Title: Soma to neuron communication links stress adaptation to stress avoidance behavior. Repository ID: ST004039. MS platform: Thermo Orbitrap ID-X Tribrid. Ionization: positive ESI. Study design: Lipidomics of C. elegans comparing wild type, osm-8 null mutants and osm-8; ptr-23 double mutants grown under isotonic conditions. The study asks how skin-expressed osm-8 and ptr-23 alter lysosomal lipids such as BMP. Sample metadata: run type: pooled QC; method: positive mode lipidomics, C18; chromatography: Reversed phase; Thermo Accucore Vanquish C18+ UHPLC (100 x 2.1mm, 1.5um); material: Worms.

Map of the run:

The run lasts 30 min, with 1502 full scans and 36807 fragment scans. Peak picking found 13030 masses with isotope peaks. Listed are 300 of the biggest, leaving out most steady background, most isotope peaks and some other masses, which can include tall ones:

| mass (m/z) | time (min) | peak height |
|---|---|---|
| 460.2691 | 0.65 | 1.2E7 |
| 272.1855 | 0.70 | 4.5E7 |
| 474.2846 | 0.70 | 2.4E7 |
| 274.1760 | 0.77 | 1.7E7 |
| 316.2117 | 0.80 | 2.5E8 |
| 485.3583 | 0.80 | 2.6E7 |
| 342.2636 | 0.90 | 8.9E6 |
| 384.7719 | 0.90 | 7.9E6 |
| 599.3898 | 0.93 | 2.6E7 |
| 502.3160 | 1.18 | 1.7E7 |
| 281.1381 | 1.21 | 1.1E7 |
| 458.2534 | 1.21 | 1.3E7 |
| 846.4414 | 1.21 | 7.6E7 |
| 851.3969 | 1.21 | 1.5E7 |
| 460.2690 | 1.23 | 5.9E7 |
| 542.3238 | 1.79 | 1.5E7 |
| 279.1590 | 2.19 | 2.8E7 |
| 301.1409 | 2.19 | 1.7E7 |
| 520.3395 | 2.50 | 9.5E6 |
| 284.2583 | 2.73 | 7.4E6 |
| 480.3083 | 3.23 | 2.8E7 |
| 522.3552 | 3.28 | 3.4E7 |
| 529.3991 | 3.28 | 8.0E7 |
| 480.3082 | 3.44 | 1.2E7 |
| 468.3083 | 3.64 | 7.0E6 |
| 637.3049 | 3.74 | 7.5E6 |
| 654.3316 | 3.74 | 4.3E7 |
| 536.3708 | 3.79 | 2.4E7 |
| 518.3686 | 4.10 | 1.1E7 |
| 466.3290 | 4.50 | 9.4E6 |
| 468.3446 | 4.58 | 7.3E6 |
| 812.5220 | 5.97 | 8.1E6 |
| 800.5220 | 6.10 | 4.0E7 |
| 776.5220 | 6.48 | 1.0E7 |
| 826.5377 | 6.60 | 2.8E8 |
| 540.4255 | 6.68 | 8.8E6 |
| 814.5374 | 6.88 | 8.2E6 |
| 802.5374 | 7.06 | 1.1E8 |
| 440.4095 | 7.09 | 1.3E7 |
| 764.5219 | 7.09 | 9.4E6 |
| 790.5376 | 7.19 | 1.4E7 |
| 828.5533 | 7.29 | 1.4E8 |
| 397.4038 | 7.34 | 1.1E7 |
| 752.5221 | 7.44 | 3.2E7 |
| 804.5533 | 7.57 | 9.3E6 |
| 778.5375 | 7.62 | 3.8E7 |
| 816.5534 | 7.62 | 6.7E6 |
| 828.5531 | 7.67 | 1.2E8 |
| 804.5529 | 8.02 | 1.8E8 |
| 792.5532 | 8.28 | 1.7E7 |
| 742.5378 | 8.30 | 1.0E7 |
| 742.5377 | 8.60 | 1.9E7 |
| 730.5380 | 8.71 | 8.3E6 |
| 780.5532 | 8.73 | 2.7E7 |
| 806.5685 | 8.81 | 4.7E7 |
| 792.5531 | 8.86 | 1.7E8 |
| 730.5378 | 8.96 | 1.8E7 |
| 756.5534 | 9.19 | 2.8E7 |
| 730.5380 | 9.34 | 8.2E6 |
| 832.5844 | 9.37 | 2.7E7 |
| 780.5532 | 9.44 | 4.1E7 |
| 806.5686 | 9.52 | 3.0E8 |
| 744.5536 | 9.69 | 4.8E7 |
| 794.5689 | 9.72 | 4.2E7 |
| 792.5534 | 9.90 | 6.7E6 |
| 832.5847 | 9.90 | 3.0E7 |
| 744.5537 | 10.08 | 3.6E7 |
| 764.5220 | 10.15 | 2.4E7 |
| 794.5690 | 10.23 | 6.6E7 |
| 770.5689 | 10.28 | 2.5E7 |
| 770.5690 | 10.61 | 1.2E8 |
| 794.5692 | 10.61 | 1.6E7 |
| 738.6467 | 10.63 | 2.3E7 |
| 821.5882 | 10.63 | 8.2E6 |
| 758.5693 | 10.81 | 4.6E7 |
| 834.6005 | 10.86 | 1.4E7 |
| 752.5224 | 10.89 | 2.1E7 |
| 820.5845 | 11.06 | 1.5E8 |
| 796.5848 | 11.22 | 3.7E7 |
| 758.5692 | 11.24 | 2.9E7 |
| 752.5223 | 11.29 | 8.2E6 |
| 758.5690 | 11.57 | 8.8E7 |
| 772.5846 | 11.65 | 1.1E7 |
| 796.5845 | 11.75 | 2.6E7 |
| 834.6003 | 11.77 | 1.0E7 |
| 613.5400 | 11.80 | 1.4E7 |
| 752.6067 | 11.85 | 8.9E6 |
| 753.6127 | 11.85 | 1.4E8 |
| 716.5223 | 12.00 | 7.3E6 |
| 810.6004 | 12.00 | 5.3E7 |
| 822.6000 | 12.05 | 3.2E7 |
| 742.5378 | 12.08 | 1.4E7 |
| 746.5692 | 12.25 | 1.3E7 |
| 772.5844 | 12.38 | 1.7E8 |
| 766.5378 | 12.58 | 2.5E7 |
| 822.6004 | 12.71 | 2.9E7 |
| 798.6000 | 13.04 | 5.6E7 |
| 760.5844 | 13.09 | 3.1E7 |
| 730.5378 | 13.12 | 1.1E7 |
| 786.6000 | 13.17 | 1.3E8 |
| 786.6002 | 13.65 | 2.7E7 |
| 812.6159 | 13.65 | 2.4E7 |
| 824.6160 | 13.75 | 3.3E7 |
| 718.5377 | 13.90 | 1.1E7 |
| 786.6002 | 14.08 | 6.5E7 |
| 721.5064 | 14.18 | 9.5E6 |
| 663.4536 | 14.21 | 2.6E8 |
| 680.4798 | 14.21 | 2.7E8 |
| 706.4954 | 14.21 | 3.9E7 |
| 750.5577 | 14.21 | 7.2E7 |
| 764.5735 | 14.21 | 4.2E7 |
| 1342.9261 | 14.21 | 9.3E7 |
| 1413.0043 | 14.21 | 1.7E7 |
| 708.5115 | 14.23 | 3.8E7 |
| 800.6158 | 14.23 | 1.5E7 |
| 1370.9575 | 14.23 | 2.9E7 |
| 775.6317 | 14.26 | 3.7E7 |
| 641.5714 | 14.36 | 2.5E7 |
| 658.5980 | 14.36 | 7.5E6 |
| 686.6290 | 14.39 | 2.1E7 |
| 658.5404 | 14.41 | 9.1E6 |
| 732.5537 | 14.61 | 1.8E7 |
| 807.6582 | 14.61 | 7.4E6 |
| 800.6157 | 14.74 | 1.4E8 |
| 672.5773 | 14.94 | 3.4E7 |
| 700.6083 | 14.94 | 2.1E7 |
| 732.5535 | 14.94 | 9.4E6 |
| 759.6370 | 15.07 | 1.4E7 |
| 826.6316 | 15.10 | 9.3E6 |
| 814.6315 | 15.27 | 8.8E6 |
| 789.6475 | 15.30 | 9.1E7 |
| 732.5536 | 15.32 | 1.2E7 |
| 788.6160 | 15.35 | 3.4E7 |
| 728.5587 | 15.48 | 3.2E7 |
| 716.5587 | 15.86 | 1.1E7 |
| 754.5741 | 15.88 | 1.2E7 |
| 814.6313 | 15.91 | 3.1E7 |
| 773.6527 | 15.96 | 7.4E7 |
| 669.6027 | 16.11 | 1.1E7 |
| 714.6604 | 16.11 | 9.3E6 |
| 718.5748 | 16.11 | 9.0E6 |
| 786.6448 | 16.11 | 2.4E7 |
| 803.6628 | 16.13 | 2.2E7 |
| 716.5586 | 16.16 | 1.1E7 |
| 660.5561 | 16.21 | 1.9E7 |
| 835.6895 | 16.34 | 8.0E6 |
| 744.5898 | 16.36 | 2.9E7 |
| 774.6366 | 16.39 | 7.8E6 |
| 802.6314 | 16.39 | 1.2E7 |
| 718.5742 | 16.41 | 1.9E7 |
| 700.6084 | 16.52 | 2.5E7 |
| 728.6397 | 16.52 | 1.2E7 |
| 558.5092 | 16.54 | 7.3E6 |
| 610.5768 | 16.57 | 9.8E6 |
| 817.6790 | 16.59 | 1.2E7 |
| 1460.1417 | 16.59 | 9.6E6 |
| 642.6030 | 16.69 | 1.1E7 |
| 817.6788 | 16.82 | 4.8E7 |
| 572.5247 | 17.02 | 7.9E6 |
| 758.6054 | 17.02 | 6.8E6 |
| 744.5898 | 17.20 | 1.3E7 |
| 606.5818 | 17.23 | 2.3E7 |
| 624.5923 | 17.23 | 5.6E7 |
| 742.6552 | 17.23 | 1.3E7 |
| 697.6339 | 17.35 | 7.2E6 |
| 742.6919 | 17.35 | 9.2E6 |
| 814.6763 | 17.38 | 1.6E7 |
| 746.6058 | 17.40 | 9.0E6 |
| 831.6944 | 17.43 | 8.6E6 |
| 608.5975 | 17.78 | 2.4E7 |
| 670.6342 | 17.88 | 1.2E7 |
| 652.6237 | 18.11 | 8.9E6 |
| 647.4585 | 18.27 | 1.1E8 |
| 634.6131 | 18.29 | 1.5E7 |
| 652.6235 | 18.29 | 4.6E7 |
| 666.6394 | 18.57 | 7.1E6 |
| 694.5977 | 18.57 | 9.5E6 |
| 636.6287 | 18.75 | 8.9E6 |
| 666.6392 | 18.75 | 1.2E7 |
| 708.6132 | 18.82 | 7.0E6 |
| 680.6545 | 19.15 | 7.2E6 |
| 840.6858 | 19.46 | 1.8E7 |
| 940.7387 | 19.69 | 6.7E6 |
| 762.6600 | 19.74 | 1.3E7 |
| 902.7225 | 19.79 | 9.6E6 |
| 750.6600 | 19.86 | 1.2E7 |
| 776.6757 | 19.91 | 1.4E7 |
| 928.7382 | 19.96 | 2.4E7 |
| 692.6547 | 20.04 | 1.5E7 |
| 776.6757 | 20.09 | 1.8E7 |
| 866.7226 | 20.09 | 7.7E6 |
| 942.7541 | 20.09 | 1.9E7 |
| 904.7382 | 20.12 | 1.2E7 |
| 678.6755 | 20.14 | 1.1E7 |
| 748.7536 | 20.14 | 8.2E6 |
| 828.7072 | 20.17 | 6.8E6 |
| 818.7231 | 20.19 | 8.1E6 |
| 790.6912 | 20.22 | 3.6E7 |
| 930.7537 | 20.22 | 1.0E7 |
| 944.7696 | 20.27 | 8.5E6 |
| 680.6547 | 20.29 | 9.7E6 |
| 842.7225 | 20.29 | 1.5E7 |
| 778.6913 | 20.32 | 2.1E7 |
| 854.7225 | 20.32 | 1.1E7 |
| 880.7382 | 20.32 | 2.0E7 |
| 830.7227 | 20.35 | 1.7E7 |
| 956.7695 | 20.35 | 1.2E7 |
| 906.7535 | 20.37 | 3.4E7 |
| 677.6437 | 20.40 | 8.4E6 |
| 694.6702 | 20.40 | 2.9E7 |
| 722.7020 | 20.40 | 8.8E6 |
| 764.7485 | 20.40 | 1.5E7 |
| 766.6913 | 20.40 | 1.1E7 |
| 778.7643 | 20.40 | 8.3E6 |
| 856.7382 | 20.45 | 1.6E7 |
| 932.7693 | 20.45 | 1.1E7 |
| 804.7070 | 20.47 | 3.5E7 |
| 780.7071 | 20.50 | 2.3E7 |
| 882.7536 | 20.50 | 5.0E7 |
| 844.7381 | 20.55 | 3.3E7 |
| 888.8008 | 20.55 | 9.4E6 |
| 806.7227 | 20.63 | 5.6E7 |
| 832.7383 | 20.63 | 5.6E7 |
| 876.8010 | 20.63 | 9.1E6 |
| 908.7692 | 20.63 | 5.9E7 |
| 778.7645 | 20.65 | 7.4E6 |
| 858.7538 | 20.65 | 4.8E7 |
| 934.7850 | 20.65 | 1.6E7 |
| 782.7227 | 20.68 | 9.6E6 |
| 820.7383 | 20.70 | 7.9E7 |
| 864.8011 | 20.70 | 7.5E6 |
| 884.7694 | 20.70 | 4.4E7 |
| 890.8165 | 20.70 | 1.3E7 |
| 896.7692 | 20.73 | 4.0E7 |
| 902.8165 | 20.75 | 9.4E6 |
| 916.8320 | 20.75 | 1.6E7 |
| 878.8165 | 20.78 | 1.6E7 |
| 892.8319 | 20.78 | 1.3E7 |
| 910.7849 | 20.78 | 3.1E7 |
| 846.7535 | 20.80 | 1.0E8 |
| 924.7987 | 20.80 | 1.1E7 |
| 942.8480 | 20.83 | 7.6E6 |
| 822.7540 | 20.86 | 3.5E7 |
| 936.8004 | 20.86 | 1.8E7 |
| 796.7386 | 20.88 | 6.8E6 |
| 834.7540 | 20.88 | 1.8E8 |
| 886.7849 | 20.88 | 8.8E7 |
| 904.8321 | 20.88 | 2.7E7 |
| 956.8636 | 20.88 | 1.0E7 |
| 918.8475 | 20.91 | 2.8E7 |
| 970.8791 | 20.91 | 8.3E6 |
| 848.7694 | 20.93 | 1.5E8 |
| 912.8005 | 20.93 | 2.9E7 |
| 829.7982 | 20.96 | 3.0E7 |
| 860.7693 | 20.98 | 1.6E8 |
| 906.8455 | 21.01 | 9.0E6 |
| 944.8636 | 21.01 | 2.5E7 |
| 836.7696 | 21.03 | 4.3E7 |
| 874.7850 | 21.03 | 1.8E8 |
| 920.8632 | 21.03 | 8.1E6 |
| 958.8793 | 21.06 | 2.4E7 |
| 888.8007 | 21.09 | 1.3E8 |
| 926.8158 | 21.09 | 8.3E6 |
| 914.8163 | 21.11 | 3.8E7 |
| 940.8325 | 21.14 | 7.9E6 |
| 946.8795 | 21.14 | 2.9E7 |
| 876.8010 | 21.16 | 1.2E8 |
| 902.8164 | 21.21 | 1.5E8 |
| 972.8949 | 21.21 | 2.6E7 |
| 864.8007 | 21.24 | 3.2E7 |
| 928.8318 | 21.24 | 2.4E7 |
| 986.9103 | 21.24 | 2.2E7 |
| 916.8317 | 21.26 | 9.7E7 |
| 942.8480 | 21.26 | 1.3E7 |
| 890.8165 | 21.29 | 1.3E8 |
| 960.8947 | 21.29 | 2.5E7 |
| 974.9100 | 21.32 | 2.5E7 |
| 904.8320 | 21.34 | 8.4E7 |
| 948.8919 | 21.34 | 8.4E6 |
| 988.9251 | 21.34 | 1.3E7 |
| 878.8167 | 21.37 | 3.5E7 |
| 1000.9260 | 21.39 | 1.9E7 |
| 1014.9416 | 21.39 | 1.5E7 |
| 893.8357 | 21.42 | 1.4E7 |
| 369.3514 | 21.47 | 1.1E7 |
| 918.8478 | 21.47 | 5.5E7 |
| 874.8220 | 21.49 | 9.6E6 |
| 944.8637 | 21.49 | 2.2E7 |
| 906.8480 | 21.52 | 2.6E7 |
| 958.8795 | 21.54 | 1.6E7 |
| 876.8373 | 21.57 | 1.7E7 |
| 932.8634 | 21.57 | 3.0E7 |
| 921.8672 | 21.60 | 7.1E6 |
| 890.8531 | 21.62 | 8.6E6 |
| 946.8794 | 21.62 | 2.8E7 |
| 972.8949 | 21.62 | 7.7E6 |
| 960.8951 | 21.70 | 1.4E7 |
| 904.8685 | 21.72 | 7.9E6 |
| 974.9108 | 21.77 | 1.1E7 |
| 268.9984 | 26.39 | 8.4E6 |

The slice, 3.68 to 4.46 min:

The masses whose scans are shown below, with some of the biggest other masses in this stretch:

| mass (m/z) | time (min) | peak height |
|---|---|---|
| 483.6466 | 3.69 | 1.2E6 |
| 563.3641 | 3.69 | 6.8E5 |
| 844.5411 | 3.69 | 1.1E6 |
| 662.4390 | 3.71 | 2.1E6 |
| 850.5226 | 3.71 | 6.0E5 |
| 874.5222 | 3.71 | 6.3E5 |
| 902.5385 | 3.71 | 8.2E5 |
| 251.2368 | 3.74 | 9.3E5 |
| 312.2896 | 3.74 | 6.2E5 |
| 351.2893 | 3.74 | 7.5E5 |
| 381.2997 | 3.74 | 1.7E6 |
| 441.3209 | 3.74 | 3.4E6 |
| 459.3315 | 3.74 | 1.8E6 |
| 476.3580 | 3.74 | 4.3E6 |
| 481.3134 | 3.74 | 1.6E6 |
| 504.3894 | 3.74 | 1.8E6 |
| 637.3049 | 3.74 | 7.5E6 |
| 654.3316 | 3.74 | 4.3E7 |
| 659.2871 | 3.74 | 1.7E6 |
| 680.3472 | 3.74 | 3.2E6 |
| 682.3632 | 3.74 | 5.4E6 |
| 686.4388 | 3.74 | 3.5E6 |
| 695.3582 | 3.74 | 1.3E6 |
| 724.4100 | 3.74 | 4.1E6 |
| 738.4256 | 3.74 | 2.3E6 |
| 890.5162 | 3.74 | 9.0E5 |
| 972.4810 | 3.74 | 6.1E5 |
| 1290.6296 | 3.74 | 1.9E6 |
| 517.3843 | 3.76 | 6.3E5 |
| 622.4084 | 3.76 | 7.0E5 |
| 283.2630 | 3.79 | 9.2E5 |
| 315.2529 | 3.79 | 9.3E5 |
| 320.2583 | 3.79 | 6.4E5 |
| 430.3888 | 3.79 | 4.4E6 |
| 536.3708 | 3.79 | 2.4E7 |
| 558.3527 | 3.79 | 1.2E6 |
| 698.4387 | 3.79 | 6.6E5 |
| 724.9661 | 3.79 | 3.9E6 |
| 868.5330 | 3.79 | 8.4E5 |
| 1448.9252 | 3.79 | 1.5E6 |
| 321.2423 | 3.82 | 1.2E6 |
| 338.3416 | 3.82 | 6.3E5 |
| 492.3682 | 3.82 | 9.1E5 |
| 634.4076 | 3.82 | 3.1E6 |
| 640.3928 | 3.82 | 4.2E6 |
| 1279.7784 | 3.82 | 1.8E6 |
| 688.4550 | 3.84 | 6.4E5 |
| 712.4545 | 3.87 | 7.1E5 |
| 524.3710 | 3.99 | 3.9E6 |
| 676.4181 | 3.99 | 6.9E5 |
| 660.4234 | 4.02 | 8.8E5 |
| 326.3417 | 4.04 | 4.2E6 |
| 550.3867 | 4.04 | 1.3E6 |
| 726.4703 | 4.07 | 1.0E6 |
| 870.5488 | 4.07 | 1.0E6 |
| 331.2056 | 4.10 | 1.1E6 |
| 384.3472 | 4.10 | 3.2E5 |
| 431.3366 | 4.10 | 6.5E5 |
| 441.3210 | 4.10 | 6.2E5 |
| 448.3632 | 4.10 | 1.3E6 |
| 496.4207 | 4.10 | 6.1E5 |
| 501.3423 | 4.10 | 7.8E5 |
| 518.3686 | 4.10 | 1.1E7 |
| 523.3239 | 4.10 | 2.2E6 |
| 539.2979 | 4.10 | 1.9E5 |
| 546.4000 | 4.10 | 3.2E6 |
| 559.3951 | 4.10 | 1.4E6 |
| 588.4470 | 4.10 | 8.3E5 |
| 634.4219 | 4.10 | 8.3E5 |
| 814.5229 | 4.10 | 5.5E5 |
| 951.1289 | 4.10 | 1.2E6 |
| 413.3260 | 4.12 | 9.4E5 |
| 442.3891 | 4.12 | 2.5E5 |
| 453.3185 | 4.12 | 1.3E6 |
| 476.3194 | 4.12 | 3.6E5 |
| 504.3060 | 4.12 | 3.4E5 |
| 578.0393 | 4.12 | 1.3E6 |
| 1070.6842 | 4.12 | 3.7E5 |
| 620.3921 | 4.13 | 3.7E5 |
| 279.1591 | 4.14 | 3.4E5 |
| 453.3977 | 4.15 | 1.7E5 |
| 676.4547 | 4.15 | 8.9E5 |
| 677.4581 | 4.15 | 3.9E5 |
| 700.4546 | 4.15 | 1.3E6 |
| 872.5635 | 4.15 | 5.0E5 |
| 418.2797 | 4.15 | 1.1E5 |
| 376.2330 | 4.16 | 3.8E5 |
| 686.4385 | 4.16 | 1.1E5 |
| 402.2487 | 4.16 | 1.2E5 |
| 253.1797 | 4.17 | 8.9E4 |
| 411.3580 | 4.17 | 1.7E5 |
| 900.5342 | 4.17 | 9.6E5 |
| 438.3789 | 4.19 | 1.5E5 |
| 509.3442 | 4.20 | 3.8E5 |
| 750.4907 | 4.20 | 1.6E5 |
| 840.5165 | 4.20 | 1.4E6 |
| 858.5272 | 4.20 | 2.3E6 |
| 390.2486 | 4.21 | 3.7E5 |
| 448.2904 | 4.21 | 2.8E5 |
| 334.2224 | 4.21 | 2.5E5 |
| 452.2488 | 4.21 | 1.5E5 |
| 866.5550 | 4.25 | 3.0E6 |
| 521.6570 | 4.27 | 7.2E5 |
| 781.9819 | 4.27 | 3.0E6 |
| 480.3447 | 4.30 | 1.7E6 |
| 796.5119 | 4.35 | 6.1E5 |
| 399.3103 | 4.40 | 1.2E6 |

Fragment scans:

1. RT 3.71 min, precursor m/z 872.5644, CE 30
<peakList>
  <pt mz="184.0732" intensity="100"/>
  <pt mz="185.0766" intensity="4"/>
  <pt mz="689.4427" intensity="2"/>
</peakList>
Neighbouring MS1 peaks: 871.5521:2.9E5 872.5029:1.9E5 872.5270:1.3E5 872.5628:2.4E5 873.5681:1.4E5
Tentative composition C46H83NO12P+. The spectrum may be mixed.

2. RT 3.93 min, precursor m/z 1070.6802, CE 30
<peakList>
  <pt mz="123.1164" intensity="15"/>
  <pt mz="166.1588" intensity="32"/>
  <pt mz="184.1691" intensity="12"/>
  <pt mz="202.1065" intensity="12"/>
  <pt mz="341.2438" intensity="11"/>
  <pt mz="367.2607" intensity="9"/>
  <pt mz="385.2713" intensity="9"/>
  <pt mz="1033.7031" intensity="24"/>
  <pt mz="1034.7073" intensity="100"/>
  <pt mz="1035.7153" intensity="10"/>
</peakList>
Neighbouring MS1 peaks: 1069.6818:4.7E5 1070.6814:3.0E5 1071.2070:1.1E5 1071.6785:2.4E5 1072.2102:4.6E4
Fragments with one fitting formula: 166.1588 C11H20N+, 123.1164 C9H15+.

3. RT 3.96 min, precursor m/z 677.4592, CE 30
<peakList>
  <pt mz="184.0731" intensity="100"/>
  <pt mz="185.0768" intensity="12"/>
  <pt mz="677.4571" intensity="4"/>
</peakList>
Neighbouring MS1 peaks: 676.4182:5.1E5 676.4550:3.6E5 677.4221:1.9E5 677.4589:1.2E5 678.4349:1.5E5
Probably PS O-29:2, C35H66NO9P, as [M+H]+. What was isolated is the M+1 isotope of that ion. The spectrum may be mixed.

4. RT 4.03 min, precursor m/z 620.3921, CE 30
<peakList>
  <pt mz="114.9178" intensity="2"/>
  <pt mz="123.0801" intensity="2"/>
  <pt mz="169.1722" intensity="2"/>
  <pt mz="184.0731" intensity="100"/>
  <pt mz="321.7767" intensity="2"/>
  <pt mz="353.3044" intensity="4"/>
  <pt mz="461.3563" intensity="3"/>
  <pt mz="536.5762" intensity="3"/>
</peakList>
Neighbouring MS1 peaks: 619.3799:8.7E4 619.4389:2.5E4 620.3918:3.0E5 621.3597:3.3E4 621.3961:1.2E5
Tentative composition C31H59NO9P+.

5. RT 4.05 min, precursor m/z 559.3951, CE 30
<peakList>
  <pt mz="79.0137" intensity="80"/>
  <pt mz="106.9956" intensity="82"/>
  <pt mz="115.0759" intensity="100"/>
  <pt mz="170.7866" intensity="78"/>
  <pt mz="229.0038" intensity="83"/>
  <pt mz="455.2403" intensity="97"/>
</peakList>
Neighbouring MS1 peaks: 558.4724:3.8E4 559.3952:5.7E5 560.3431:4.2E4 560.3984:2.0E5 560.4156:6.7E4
Tentative composition C29H55N2O8+. Another ion of the same compound would help confirm this. Some main peaks are unassigned, so the spectrum may be mixed.

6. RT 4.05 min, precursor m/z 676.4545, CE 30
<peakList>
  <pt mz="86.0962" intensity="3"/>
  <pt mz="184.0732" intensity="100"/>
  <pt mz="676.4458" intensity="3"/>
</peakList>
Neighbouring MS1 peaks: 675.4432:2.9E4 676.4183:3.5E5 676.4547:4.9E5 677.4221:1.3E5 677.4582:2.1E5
Tentative composition C35H67NO9P+.

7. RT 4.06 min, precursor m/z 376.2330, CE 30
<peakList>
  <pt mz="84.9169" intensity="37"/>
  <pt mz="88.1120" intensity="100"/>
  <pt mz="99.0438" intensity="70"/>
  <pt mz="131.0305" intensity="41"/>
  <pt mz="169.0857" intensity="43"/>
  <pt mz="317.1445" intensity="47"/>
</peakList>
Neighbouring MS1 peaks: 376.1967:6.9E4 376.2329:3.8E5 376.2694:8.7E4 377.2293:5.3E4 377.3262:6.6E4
Tentative composition C18H34NO7+. This scan alone may not settle the call.

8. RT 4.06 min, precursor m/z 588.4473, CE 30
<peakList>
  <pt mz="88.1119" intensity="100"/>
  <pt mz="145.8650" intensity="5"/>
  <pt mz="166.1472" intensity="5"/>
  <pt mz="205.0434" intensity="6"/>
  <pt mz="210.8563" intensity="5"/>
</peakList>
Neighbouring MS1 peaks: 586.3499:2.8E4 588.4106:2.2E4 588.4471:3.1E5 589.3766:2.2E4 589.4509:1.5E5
Candidate ion formulas, none certain: C32H62NO8+ 0.23. Fragments with one fitting formula: 88.1119 C5H14N+.

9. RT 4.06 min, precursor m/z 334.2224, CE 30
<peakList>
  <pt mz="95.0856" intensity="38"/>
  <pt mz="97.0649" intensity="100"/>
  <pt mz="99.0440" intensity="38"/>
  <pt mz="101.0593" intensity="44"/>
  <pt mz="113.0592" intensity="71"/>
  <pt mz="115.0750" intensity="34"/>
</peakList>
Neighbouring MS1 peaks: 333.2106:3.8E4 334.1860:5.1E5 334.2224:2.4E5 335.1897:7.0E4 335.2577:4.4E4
Ion C16H32NO6+, likely [M+NH4]+ of C16H28O6; structure open. The spectrum may be mixed.

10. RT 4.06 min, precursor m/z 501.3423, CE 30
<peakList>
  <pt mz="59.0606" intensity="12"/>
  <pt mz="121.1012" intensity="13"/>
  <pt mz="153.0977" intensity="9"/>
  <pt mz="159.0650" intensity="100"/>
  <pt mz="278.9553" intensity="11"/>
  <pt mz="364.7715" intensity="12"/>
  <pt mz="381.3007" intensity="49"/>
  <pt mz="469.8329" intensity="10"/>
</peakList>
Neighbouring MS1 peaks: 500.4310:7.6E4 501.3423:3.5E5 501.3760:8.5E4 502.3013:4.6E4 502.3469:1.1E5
Tentatively 2,3-diacetyloxypropyl 9-acetyloxyoctadecanoate, CCCCCCCCCC(CCCCCCCC(=O)OCC(COC(C)=O)OC(C)=O)OC(C)=O or a related isomer (C27H48O8, [M+H]+).

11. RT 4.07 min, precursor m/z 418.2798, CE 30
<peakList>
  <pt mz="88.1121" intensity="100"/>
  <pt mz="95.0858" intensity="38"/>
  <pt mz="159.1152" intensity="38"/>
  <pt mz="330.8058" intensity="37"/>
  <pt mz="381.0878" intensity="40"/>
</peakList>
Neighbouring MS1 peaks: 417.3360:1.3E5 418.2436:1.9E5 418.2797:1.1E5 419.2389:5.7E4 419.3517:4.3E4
Ion formula C21H40NO7+; adduct and structure open. This scan alone may not settle the call. The spectrum may be mixed.

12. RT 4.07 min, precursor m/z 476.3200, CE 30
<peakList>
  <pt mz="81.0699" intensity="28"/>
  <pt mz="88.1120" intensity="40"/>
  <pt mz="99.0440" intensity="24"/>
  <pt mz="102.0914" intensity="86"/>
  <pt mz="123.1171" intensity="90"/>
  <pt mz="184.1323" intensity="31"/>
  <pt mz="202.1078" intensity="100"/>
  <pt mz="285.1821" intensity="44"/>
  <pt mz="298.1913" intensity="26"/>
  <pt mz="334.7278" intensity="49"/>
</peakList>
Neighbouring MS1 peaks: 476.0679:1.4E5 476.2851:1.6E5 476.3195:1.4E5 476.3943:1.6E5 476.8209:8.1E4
Fragments with one fitting formula: 123.1171 C9H15+, 102.0914 C5H12NO+, 99.0440 C5H7O2+, 88.1120 C5H14N+, 81.0699 C6H9+. The spectrum may be mixed.

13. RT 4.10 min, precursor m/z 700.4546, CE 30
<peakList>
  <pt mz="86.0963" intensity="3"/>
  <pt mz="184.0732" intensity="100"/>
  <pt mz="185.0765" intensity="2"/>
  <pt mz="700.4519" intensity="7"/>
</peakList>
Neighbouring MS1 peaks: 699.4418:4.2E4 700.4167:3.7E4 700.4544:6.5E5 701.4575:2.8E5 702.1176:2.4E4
Probably PS 31:2, C37H68NO10P, as [M+H-H2O]+. This scan alone may not settle the call.

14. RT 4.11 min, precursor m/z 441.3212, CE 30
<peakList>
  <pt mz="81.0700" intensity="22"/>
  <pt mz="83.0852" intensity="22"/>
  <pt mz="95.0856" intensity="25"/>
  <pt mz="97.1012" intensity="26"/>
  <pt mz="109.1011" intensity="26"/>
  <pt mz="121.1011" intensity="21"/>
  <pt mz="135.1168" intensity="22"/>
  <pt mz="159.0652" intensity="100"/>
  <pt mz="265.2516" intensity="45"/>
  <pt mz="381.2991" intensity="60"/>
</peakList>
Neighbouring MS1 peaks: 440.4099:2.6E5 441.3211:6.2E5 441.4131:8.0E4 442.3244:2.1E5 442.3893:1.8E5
Ion C25H45O6+, likely [M+H]+ of C25H44O6; structure open.

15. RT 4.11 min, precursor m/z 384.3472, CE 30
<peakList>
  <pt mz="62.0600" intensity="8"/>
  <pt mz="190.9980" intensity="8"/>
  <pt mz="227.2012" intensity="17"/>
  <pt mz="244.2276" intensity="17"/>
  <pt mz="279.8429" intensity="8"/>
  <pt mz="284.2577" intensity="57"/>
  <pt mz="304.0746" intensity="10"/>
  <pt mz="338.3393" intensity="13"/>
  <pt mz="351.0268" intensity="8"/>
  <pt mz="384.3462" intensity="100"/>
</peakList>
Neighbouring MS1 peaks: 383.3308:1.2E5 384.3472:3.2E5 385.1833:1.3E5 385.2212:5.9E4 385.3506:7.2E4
Ion C23H46NO3+, likely [M+H]+ of C23H45NO3; structure open.

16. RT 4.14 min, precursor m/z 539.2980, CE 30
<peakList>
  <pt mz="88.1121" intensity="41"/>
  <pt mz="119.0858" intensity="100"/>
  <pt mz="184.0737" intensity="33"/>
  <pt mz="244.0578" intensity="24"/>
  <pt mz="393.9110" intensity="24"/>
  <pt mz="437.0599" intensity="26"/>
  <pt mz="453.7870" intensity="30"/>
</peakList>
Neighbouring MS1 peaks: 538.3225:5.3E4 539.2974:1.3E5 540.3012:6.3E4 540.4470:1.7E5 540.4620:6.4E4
Elutes with scan 10, and together they fit one molecule, C27H48O8, as [M+H]+ there and [M+K]+ here. From this scan alone: Fragments with one fitting formula: 119.0858 C9H11+, 88.1121 C5H14N+.

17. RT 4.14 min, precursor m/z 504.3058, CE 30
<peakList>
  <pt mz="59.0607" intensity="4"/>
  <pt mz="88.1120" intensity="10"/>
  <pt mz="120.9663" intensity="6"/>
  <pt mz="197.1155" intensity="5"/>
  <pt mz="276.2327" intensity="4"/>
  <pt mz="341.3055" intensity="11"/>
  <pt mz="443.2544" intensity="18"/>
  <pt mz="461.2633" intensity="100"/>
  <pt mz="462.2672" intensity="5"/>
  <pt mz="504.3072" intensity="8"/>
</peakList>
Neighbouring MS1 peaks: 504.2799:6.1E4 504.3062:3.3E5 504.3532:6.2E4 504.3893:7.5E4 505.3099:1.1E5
Ion formula C23H48NNaO7P+; adduct and structure open. This scan alone may not settle the call.

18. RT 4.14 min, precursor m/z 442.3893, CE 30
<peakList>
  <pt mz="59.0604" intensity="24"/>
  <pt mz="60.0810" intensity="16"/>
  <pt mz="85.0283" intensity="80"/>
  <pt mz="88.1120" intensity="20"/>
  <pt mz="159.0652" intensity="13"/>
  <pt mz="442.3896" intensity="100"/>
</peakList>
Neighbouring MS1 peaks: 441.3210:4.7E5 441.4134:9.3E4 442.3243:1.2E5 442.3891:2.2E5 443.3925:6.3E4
Tentative composition C26H52NO4+. Class: Fatty Acyls.
Possible structures for C26H52NO4 [M]+ (probability):
  trimethyl-[(2R)-2-octanoyloxy-4-oxo-4-undecoxybutyl]azanium, CCCCCCCCCCCOC(=O)CC(C[N+](C)(C)C)OC(=O)CCCCCCC, p=0.09
  CCCCCCCCCCCCOC(=O)CC(C[N+](C)(C)C)OC(=O)CCCCCC, p=0.04
  none of these, p=0.87

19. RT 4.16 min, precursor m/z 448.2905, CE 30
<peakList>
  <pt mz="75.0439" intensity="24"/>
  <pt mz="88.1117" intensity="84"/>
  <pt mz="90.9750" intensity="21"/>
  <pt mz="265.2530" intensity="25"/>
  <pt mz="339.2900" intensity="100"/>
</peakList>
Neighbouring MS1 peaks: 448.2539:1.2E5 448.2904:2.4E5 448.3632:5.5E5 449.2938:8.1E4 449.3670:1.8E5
Fragments with one fitting formula: 88.1117 C5H14N+, 75.0439 C3H7O2+. The spectrum may be mixed.

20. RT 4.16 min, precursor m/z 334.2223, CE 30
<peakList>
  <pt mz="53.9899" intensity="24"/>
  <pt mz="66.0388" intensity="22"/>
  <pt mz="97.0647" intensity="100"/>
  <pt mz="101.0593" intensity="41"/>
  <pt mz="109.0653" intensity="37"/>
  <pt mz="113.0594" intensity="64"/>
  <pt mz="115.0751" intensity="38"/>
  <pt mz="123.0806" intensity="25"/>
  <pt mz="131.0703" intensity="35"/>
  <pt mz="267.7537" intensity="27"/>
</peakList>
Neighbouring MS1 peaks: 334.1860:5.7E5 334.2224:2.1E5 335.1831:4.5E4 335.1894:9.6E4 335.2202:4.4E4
Ion C16H32NO6+, likely [M+NH4]+ of C16H28O6; structure open. The spectrum may be mixed.

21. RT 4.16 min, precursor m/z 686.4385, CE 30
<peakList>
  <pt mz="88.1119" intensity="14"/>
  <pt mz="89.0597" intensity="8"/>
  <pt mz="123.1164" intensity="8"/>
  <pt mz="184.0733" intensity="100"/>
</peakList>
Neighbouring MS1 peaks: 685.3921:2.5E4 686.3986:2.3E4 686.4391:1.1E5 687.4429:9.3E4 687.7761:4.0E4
Ion C36H65NO9P+, likely [M+H]+ of C36H64NO9P; structure open.

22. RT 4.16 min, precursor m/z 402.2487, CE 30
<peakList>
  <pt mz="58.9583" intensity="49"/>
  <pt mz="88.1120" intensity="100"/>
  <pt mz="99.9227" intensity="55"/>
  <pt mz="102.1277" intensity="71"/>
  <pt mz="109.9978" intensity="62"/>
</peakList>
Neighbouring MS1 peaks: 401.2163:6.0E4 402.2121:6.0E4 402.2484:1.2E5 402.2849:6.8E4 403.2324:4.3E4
Tentative composition C20H36NO7+. This scan alone may not settle the call. The spectrum may be mixed.

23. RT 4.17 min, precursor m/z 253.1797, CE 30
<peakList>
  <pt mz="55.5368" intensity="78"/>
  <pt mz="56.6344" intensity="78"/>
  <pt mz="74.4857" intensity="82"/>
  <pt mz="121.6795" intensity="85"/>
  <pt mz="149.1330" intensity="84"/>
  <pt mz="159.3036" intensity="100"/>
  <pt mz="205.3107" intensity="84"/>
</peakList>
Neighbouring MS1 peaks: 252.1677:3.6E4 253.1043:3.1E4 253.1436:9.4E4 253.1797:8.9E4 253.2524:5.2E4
Ion formula C15H25O3+; adduct and structure open. This scan alone may not settle the call. Some main peaks are unassigned, so the spectrum may be mixed. The spectrum may be mixed.

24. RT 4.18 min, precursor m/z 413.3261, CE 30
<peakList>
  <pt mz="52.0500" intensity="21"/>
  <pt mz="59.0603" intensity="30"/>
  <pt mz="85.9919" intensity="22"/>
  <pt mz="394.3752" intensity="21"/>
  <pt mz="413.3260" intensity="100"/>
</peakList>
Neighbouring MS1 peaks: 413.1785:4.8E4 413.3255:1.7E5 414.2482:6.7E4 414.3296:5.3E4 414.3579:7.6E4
Tentative composition C24H45O5+. This scan alone may not settle the call.

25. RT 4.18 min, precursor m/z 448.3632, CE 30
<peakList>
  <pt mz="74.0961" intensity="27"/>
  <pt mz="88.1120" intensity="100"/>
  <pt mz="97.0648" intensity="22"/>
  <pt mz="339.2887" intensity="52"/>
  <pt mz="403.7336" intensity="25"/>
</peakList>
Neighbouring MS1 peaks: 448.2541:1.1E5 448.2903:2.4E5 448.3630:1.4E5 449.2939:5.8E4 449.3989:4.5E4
Tentative composition C24H50NO6+. The spectrum may be mixed.

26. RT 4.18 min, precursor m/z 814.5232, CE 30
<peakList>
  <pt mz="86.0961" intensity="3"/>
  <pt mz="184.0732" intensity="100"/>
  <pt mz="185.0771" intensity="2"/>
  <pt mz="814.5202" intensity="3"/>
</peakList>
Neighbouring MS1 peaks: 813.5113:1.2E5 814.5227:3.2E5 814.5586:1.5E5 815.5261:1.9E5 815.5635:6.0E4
Tentative composition C43H77NO11P+.

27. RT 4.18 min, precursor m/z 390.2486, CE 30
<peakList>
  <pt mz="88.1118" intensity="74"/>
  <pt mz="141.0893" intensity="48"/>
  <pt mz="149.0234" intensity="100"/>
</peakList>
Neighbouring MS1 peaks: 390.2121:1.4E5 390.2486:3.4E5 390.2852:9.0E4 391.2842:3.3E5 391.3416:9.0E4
Tentative composition C19H36NO7+. This scan alone may not settle the call.

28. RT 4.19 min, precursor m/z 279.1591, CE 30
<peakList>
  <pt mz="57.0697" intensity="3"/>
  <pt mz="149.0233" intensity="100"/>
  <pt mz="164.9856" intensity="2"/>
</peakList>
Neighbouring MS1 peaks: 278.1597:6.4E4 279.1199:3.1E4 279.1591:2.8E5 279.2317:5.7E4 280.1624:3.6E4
Tentatively Dibutyl phthalate, CCCCOC(=O)c1ccccc1C(=O)OCCCC or a related isomer (C16H22O4, [M+H]+).
Possible structures for C16H22O4 [M+H]+ (probability):
  Dibutyl phthalate, CCCCOC(=O)c1ccccc1C(=O)OCCCC, p=0.32
  Diisobutyl phthalate, CC(C)COC(=O)c1ccccc1C(=O)OCC(C)C, p=0.08
  Octyl hydrogen phthalate, CCCCCCCCOC(=O)c1ccccc1C(=O)O, p=0.06
  none of these, p=0.54

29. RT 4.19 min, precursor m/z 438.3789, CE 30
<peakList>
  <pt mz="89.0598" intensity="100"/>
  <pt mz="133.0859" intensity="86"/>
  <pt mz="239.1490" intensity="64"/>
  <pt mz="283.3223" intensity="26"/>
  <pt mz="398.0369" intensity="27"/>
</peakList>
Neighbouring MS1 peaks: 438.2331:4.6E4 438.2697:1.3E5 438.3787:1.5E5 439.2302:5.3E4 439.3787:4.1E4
Tentative composition C23H52NO6+. This scan alone may not settle the call. The spectrum may be mixed.

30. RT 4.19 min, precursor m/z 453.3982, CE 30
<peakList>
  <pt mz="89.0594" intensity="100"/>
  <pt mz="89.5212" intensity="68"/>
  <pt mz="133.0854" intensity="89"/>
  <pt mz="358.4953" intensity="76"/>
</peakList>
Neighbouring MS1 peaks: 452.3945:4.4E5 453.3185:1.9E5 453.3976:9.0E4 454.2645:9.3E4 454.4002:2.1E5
Tentatively CCCCCCCCCCCCCCOCCOCCOCCOCCOCCO or a related isomer (C24H50O6, [M+NH4]+). What was isolated is the M+1 isotope of that ion. The spectrum may be mixed.

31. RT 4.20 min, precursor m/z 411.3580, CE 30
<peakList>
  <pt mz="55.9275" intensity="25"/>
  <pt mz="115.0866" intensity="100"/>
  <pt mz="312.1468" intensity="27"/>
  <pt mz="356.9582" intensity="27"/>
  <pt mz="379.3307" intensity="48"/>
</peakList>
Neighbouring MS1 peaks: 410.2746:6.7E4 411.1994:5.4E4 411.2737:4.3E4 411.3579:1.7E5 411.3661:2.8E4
Tentative composition C24H47N2O3+. The spectrum may be mixed.

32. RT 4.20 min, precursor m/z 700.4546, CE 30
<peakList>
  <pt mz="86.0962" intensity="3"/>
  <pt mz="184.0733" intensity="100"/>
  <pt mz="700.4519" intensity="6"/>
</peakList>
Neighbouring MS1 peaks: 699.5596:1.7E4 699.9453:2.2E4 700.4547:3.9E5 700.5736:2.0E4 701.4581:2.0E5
Probably PS 31:2, C37H68NO10P, as [M+H-H2O]+. This scan alone may not settle the call.

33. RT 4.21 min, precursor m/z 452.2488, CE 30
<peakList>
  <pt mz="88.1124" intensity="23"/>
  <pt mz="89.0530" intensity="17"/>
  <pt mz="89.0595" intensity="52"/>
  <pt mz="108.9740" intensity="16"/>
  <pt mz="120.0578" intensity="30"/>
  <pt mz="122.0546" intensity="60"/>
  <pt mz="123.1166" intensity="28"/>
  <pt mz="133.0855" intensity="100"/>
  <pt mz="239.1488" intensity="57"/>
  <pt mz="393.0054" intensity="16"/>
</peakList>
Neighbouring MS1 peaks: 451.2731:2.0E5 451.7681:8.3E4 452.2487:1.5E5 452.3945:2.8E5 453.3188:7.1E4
Fragments with one fitting formula: 133.0855 C6H13O3+, 123.1166 C9H15+, 89.0595 C4H9O2+. Commonly read as 133.0855 (polyethylene glycol unit), 89.0595 (polyethylene glycol unit), though other structures fit. The spectrum may be mixed.

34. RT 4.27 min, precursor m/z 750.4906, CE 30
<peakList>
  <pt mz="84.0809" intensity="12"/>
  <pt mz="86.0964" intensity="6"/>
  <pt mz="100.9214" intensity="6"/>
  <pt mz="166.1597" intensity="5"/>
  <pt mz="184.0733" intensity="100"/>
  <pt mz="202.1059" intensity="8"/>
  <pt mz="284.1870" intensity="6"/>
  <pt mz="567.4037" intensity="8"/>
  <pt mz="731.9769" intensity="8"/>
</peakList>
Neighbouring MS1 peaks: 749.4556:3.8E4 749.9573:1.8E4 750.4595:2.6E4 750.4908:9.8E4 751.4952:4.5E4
Fragments with one fitting formula: 86.0964 C5H12N+, 84.0809 C5H10N+.

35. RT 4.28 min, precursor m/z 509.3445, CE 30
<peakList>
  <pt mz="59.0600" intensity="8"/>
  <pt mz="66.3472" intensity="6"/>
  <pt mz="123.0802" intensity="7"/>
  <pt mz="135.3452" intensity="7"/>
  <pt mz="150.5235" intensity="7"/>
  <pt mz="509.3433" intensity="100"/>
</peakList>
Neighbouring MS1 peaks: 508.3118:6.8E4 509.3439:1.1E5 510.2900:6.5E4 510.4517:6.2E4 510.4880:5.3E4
Ion formula C27H50NaO7+; adduct and structure open. Another ion of the same compound would help confirm this.

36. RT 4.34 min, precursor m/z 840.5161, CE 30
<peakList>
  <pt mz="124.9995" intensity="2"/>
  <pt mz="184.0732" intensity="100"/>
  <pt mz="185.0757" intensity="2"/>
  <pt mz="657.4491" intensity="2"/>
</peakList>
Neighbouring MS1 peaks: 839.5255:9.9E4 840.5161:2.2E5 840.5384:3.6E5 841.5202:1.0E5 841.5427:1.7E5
Tentative composition C46H76NNaO9P+. Class: Glycerophospholipids. Another ion of the same compound would help confirm this. The spectrum may be mixed.

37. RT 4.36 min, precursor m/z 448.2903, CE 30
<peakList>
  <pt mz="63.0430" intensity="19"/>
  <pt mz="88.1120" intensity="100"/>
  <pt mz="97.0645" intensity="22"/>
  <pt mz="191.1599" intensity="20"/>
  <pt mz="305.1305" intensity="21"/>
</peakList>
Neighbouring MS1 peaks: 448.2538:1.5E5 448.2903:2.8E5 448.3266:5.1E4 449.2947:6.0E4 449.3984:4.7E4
Fragments with one fitting formula: 97.0645 C6H9O+, 88.1120 C5H14N+. The spectrum may be mixed.

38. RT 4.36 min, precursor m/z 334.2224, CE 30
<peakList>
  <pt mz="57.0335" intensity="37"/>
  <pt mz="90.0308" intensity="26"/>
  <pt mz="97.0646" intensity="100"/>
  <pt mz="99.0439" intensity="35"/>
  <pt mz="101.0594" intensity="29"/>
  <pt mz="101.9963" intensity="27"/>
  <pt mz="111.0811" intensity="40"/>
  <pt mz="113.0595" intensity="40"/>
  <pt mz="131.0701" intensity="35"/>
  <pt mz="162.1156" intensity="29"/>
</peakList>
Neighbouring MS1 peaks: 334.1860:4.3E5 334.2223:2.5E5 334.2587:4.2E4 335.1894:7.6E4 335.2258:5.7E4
Ion formula C16H32NO6+; adduct and structure open. This scan alone may not settle the call. The spectrum may be mixed.
Possible structures (probability):
  CCCCOC1C(C2COC(C)(C)O2)OC2OC(C)(C)OC21 as [M+NH4]+, p=0.15
  CNC1C(C)OC(OC2C(C)OC(OC)CC2OC)CC1OC as [M+H]+, p=0.05
  none of these, p=0.80

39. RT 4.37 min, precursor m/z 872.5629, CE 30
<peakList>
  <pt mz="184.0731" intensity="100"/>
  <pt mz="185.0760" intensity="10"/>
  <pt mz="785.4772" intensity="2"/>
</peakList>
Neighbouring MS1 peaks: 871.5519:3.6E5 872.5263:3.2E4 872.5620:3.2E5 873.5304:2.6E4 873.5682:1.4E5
Tentative composition C46H83NO12P+.

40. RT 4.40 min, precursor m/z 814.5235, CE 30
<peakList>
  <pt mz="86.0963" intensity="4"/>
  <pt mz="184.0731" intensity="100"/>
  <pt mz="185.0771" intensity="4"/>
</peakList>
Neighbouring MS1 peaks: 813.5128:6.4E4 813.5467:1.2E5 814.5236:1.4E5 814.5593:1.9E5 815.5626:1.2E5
Tentative composition C43H77NO11P+. The spectrum may be mixed.

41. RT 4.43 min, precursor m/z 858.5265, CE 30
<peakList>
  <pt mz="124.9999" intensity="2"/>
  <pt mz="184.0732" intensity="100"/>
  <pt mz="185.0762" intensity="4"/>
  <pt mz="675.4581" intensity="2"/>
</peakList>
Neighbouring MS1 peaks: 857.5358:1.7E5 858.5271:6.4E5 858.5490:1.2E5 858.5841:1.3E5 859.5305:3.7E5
Ion formula C46H78NNaO10P+; adduct and structure open. Another ion of the same compound would help confirm this.

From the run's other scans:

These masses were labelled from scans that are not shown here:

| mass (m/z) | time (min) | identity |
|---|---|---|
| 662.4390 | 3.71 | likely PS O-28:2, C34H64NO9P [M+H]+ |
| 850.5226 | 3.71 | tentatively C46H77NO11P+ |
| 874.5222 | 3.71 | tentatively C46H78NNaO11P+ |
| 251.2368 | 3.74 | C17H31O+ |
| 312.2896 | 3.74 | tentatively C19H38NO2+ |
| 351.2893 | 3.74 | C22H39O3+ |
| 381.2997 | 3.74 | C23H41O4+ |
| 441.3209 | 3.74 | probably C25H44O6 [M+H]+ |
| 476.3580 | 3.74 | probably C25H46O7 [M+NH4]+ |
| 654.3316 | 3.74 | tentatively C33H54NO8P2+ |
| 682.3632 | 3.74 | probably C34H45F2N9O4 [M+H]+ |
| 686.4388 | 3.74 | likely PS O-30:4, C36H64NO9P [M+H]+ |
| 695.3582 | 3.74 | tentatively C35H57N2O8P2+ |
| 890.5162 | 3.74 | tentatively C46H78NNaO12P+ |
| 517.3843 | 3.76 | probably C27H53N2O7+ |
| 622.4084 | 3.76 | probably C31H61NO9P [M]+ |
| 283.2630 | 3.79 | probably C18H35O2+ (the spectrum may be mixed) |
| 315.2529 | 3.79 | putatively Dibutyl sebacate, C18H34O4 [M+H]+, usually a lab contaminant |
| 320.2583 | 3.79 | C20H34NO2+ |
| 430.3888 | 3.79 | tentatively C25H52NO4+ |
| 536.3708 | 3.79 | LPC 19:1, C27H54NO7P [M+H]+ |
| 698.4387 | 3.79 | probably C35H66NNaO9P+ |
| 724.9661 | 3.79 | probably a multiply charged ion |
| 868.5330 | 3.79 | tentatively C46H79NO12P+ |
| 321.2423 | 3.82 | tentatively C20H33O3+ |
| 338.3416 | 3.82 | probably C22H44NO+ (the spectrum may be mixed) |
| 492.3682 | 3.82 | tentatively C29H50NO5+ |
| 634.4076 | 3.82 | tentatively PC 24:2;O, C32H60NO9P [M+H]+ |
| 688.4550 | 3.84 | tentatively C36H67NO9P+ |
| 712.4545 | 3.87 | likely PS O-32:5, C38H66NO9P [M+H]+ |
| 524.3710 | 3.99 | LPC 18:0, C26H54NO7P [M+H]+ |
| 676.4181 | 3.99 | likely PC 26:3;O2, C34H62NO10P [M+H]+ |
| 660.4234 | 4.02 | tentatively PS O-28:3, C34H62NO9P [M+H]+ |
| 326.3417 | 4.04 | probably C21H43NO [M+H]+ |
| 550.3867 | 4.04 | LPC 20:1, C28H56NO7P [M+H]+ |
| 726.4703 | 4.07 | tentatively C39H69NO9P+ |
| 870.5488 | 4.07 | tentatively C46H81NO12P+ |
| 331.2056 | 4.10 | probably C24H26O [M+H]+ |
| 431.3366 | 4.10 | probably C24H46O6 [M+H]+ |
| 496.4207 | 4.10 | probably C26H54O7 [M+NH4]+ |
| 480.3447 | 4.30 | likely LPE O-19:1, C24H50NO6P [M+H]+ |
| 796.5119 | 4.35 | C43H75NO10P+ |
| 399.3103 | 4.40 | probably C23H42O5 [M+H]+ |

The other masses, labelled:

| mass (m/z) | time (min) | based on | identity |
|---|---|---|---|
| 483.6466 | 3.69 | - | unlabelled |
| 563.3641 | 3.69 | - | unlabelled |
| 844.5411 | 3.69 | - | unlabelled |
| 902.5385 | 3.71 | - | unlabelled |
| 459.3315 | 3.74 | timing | probably [M+H]+ of the molecule that gives 476.3580 (C25H46O7) |
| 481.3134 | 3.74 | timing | probably [M+Na]+ of the molecule that gives 476.3580 (C25H46O7) |
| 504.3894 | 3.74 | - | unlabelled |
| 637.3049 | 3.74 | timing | probably [M+H]+ of the molecule that gives 654.3316 (tentatively C33H50O8P2) |
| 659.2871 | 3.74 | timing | probably [M+Na]+ of the molecule that gives 654.3316 (tentatively C33H50O8P2) |
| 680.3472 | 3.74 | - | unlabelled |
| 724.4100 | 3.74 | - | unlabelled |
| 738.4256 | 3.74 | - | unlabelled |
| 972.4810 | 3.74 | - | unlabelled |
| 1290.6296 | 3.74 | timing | probably [2M+NH4]+ of the molecule that gives 654.3316 (tentatively C33H50O8P2) |
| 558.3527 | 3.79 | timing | probably [M+Na]+ of the molecule that gives 536.3708 (LPC 19:1) |
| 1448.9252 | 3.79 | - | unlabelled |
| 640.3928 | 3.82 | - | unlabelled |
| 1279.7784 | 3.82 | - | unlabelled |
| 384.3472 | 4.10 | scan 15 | probably C23H45NO3 [M+H]+ |
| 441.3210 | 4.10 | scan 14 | probably C25H44O6 [M+H]+ |
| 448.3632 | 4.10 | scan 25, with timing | probably [M+NH4]+ of the molecule that gives 431.3366 (C24H46O6) |
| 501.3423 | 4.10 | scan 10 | tentatively 2,3-diacetyloxypropyl 9-acetyloxyoctadecanoate or an isomer, C27H48O8 [M+H]+ |
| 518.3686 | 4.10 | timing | probably [M+NH4]+ of the molecule that gives 501.3423 (C27H48O8) |
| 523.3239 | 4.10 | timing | probably [M+Na]+ of the molecule that gives 501.3423 (C27H48O8) |
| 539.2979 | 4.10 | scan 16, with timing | probably [M+K]+ of the molecule that gives 501.3423 (C27H48O8) |
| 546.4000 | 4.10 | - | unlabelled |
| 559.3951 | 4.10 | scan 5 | tentatively C29H55N2O8+ (the spectrum may be mixed) |
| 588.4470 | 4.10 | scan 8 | unlabelled |
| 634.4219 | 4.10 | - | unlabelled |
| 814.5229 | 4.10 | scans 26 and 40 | tentatively C43H77NO11P+ |
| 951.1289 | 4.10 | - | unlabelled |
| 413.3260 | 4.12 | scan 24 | tentatively C24H45O5+ |
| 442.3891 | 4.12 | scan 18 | tentatively C26H52NO4+ |
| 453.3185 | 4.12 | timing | probably [M+Na]+ of the molecule that gives 431.3366 (C24H46O6) |
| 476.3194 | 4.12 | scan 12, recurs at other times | unlabelled (perhaps background, or a peak's tail) |
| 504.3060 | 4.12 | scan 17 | probably C23H48NNaO7P+ |
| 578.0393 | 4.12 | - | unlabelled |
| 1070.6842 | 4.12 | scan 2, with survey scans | probably an isotope peak of 1069.6818 |
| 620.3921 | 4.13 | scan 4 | tentatively C31H59NO9P+ |
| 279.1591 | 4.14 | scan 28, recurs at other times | tentatively Dibutyl phthalate or an isomer, C16H22O4 [M+H]+, usually a lab contaminant (perhaps background, or a peak's tail) |
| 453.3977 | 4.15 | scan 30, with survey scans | probably an isotope peak of 452.3945 |
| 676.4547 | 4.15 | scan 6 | tentatively C35H67NO9P+ |
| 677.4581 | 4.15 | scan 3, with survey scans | probably an isotope peak of 676.4547 |
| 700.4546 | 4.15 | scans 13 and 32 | likely PS 31:2, C37H68NO10P [M+H-H2O]+ |
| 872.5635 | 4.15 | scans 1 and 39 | tentatively C46H83NO12P+ (the spectrum may be mixed) |
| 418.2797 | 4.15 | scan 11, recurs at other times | probably C21H40NO7+ (the spectrum may be mixed) (perhaps background, or a peak's tail) |
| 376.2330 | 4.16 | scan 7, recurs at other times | tentatively C18H34NO7+ (perhaps background, or a peak's tail) |
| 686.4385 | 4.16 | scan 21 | probably C36H64NO9P [M+H]+ |
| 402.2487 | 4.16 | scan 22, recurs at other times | tentatively C20H36NO7+ (the spectrum may be mixed) (perhaps background, or a peak's tail) |
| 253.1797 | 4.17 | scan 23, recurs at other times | probably C15H25O3+ (the spectrum may be mixed) (perhaps background, or a peak's tail) |
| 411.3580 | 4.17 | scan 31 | tentatively C24H47N2O3+ (the spectrum may be mixed) |
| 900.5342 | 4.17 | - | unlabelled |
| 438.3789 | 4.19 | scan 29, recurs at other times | tentatively C23H52NO6+ (the spectrum may be mixed) (perhaps background, or a peak's tail) |
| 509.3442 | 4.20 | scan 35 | probably C27H50NaO7+ |
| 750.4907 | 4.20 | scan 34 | unlabelled |
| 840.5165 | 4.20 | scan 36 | tentatively C46H76NNaO9P+ (the spectrum may be mixed) |
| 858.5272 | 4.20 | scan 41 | probably C46H78NNaO10P+ |
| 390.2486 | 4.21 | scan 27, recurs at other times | tentatively C19H36NO7+ (perhaps background, or a peak's tail) |
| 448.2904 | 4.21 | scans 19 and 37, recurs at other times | unlabelled (perhaps background, or a peak's tail) |
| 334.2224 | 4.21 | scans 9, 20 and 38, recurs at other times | probably C16H28O6 [M+NH4]+ (the spectrum may be mixed) (perhaps background, or a peak's tail) |
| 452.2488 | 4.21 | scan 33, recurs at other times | unlabelled (perhaps background, or a peak's tail) |
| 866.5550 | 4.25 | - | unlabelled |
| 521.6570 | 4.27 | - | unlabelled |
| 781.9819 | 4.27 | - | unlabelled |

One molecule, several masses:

- At 3.74 min, 3 masses probably come from one molecule, C25H46O7: 476.3580 [M+NH4]+, 459.3315 [M+H]+ and 481.3134 [M+Na]+.
- At 3.74 min, 4 masses probably come from one molecule, C33H50O8P2: 654.3316 [M+NH4]+, 637.3049 [M+H]+, 659.2871 [M+Na]+ and 1290.6296 [2M+NH4]+.
- At 3.79 min, 2 masses probably come from one molecule, LPC 19:1 (C27H54NO7P): 536.3708 [M+H]+ and 558.3527 [M+Na]+.
- At 4.10 min, 4 masses probably come from one molecule, tentatively 2,3-diacetyloxypropyl 9-acetyloxyoctadecanoate or an isomer (C27H48O8): 501.3423 [M+H]+, 523.3239 [M+Na]+, 518.3686 [M+NH4]+ and 539.2979 [M+K]+.
- At 4.10 min, 3 masses probably come from one molecule, C24H46O6: 431.3366 [M+H]+, 453.3185 [M+Na]+ and 448.3632 [M+NH4]+.